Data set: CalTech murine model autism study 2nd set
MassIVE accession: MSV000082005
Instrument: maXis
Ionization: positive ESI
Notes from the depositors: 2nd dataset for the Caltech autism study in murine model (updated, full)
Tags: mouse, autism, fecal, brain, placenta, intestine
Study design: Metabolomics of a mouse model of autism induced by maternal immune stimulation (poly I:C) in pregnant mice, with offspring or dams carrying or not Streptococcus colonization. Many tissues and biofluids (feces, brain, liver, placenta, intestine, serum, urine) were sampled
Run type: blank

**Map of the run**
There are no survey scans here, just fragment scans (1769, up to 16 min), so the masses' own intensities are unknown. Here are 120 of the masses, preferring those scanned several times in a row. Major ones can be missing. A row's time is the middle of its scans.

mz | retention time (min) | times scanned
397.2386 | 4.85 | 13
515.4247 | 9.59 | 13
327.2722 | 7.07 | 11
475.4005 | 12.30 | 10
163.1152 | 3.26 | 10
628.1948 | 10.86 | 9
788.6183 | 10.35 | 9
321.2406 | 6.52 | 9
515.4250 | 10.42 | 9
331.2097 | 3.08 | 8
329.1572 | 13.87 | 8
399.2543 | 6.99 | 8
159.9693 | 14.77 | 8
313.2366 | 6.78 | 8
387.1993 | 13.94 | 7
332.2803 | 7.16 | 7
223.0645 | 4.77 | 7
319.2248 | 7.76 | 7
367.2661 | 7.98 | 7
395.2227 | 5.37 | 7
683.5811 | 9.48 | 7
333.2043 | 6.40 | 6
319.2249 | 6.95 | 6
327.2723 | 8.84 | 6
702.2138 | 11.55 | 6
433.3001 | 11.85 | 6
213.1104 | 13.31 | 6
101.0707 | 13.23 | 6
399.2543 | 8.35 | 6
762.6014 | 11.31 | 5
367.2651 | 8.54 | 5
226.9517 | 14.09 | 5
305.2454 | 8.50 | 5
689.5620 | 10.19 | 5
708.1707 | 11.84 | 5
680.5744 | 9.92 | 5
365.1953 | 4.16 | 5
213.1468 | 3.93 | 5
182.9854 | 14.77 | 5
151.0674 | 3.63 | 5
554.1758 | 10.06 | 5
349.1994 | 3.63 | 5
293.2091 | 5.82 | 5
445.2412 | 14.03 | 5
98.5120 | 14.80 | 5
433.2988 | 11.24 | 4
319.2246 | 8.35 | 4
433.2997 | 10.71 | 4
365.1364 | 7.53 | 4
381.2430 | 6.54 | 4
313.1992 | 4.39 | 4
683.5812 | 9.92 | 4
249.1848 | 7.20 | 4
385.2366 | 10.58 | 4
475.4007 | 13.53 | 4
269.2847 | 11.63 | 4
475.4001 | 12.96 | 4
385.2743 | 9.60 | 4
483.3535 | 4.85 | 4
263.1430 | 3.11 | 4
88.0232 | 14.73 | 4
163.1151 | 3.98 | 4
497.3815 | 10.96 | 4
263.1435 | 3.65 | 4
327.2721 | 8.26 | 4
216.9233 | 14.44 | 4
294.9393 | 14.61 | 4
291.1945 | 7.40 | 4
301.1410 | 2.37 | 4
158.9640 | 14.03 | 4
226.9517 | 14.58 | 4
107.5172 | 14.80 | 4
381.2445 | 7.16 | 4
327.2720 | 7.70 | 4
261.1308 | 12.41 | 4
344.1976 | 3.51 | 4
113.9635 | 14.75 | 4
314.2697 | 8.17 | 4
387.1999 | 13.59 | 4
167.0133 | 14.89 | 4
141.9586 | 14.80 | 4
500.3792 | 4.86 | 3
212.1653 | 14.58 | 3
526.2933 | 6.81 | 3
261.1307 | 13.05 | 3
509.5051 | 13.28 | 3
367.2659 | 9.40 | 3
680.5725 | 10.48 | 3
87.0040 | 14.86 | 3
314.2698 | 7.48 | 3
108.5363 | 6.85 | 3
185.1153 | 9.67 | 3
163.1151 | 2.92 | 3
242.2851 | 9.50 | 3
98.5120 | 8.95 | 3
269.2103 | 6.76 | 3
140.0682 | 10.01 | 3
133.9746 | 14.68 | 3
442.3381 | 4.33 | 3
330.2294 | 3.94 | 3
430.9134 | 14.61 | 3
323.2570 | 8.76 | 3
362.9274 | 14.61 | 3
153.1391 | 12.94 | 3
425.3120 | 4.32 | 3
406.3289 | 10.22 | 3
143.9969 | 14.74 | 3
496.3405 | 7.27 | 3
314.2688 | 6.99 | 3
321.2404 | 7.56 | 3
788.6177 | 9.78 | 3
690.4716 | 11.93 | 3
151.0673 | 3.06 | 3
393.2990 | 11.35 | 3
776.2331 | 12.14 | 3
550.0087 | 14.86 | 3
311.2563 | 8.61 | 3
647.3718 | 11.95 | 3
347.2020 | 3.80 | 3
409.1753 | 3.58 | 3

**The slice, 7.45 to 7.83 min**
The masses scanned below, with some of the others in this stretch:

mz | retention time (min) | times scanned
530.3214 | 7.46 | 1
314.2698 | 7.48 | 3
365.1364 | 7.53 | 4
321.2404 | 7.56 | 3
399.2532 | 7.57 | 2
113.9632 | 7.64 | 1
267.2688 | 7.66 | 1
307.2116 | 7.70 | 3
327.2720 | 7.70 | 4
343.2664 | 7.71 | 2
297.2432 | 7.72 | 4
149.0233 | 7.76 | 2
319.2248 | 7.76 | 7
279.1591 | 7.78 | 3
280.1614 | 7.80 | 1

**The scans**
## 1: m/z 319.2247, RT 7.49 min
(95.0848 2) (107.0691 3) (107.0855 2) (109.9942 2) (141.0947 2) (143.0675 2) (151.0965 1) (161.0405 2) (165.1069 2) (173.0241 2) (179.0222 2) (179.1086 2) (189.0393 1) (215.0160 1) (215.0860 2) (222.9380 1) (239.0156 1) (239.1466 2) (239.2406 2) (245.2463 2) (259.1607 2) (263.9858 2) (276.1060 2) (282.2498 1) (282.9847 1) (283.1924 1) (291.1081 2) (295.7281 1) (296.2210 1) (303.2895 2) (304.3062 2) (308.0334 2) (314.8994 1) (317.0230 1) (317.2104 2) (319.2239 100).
Ion formula probably C18H32NaO3+. This ion alone may not settle the call.

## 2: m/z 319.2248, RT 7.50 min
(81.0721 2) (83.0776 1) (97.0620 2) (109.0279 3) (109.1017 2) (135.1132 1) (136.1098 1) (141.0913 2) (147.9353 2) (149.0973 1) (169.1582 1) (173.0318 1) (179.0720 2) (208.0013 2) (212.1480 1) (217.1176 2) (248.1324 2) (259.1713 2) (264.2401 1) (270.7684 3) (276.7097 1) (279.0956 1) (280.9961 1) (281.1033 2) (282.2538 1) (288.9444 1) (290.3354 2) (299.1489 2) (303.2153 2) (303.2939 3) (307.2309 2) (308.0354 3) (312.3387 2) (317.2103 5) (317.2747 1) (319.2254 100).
Ion formula probably C18H32NaO3+. This ion alone may not settle the call.

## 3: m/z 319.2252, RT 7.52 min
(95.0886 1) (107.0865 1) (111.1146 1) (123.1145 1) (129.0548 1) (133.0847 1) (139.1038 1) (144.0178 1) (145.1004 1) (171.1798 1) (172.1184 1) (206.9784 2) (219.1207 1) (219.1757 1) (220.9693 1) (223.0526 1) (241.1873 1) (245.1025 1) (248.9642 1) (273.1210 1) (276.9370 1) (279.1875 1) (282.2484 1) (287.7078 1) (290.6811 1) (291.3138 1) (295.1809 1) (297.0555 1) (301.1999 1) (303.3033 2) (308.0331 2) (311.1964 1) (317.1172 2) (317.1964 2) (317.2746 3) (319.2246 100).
The ion is C18H32NaO3+. This ion alone may not settle the call.

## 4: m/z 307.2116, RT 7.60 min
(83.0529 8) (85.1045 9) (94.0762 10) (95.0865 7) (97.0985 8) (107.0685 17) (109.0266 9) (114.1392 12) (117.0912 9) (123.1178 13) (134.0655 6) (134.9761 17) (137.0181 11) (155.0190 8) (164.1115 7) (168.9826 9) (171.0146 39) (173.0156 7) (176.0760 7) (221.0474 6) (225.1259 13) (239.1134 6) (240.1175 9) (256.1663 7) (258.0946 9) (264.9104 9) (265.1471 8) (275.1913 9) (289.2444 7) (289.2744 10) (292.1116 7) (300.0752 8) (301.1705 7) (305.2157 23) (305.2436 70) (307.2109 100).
Low-mass fragments fit 123.1178 C9H15+, 95.0865 C7H11+.

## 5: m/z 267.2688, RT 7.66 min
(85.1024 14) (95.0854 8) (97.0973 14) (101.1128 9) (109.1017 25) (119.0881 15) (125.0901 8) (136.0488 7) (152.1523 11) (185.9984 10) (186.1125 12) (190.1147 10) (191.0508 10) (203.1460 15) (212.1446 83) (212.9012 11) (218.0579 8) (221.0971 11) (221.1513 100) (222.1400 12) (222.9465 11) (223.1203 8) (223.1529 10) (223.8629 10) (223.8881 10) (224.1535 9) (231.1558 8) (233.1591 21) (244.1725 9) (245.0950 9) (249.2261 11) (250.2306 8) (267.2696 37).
Ion formula probably C18H35O+. Much of the strong signal is not assigned to this ion.

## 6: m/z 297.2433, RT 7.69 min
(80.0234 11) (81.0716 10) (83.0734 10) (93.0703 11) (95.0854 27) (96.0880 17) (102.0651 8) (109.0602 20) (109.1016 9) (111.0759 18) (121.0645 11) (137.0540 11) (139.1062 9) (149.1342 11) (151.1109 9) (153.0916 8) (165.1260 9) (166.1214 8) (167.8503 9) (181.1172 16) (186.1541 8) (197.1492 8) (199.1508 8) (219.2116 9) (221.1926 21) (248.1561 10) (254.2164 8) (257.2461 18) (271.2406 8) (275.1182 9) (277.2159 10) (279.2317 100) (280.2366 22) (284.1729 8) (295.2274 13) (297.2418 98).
The ion is C18H33O3+.

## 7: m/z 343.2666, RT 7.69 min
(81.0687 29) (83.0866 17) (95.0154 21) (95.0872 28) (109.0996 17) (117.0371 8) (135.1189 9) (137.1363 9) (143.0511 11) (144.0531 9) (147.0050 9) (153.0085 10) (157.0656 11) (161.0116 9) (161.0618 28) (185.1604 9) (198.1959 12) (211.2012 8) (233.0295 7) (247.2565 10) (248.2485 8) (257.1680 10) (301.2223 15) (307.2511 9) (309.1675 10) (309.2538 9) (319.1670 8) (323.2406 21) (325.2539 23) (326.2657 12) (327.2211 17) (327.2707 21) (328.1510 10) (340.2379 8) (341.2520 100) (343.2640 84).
Low-mass fragments fit 83.0866 C6H11+. Formula candidates: C20H39O2S+ 0.13.

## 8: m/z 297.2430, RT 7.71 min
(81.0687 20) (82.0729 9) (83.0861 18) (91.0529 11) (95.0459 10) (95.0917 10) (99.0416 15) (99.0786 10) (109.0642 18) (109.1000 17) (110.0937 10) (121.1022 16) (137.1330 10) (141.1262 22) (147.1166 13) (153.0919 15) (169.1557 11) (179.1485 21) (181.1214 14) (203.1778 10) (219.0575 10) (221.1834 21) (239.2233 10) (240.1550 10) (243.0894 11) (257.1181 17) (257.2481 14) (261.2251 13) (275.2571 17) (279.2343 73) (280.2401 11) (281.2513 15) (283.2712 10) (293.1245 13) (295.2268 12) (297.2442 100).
The ion is C18H33O3+.

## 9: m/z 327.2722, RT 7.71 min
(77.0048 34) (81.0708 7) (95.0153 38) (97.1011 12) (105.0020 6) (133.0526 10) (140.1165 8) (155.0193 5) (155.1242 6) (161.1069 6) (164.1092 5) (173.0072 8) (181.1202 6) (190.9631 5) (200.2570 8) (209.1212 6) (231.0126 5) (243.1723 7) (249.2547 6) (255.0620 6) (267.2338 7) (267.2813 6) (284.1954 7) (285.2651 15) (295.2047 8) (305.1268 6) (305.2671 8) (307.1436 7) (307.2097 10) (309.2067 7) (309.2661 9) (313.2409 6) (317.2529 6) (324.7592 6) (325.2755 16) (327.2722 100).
Low-mass fragments fit 97.1011 C7H13+, 81.0708 C6H9+.

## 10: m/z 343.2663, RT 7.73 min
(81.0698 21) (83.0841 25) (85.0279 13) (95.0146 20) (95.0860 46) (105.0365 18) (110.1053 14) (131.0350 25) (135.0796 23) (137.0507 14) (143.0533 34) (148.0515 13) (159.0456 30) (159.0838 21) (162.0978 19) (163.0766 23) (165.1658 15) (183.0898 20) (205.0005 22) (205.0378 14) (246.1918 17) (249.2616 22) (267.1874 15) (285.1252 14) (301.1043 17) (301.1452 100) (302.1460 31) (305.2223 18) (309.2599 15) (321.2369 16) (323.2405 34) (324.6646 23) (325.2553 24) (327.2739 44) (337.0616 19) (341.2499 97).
Mass differences fit H2O to 325.2553. Low-mass fragments fit 95.0860 C7H11+, 81.0698 C6H9+.

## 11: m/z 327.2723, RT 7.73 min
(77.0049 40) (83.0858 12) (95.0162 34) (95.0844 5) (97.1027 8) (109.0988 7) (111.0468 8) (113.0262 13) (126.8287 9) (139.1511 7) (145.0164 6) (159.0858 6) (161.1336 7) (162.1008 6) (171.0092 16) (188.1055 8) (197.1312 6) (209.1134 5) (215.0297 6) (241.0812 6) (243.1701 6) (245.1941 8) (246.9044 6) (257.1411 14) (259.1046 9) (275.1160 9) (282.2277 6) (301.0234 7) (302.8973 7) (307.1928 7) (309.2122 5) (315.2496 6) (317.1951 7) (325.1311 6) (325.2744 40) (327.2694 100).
Low-mass fragments fit 83.0858 C6H11+.

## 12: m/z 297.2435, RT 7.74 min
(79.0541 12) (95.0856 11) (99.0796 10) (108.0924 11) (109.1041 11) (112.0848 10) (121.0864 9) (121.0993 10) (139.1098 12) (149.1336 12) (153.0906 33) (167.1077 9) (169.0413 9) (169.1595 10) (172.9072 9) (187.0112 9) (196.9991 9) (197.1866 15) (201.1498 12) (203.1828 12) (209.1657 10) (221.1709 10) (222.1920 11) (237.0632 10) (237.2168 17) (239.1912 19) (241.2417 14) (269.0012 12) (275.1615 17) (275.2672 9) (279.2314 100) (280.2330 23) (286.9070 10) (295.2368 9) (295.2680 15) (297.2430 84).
The ion is C18H33O3+.

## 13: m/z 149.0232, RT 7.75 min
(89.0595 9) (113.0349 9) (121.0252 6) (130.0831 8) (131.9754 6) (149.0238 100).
Ion formula probably C8H5O3+.

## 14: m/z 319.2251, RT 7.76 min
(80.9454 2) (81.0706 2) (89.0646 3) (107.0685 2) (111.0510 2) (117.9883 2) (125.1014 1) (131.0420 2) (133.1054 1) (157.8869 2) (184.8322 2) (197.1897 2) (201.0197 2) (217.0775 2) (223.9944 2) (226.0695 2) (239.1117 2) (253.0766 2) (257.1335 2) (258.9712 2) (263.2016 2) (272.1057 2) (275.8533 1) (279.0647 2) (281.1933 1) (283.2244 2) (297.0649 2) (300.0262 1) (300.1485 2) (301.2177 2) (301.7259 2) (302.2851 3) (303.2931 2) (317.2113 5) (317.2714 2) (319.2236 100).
The ion is C18H32NaO3+. This ion alone may not settle the call.

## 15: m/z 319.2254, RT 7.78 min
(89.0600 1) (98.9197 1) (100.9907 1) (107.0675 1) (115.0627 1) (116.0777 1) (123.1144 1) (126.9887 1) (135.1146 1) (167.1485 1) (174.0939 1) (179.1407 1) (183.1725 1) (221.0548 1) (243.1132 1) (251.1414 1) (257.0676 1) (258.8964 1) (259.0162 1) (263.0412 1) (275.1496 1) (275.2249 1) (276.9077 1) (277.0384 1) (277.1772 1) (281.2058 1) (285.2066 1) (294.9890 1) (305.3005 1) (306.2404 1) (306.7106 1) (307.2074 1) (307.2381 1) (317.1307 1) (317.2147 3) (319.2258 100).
The ion is C18H32NaO3+. This ion alone may not settle the call.

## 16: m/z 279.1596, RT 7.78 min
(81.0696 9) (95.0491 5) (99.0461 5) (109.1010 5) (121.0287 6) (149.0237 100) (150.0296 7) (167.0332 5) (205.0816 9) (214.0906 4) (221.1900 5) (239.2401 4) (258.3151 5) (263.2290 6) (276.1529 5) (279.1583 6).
C16H23O4+; most likely C16H22O4 as [M+H]+. No structure assigned. Estimated probability 0.96.
Ranked candidates for C16H22O4 [M+H]+: 4% Diisobutyl phthalate, CC(C)COC(=O)c1ccccc1C(=O)OCC(C)C; 4% Dibutyl phthalate, CCCCOC(=O)c1ccccc1C(=O)OCCCC; 3% Octyl hydrogen phthalate, CCCCCCCCOC(=O)c1ccccc1C(=O)O; 89% not listed
Peak assignments: m/z 81.0696 C6H9+; m/z 95.0491 C6H7O+; m/z 109.1010 C8H13+; m/z 121.0287 C7H5O2+; m/z 149.0237 C8H5O3+; m/z 167.0332 C8H7O4+; m/z 279.1583 C16H23O4+ precursor

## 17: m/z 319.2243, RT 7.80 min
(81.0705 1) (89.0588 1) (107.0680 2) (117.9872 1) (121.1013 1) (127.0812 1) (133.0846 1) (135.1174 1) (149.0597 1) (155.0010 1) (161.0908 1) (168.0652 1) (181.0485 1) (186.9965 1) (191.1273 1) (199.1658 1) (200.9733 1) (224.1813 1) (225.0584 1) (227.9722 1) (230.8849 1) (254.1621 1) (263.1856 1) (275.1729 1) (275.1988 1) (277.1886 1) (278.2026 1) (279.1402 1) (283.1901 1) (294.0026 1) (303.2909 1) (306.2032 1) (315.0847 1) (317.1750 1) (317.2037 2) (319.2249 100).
The ion is C18H32NaO3+. This ion alone may not settle the call.

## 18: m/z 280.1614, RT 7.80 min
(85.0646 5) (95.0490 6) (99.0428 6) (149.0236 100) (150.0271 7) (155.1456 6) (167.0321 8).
Ion formula probably C16H23O4+. What was isolated is the M+1 isotope of that ion. Estimated probability 0.73.

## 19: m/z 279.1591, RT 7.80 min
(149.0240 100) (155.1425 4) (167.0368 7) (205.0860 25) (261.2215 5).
C16H23O4+; most likely C16H22O4 as [M+H]+. No structure assigned. This scan alone may not settle the call. Estimated probability 0.81.
Peak assignments: m/z 149.0240 C8H5O3+; m/z 155.1425 C10H19O+; m/z 205.0860 C12H13O3+

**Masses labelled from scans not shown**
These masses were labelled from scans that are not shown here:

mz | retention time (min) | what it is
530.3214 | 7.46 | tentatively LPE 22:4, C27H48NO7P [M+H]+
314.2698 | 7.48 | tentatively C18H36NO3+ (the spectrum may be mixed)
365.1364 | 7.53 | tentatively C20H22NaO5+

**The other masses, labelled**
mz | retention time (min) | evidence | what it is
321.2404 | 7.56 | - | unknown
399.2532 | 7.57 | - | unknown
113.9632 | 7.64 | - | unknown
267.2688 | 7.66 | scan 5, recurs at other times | tentatively C18H35O+ (the spectrum may be mixed) (perhaps background, or a peak's tail)
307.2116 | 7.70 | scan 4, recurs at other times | unknown (perhaps background, or a peak's tail)
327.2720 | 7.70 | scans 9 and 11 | unknown
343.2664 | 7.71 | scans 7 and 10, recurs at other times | unknown (perhaps background, or a peak's tail)
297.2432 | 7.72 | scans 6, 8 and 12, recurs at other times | probably C18H33O3+ (perhaps background, or a peak's tail)
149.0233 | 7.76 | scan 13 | tentatively C8H5O3+
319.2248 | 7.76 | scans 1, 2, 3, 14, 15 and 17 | tentatively C18H32NaO3+
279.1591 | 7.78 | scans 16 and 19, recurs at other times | probably C16H22O4 [M+H]+ (perhaps background, or a peak's tail)
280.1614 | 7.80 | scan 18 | perhaps an isotope peak of C16H23O4+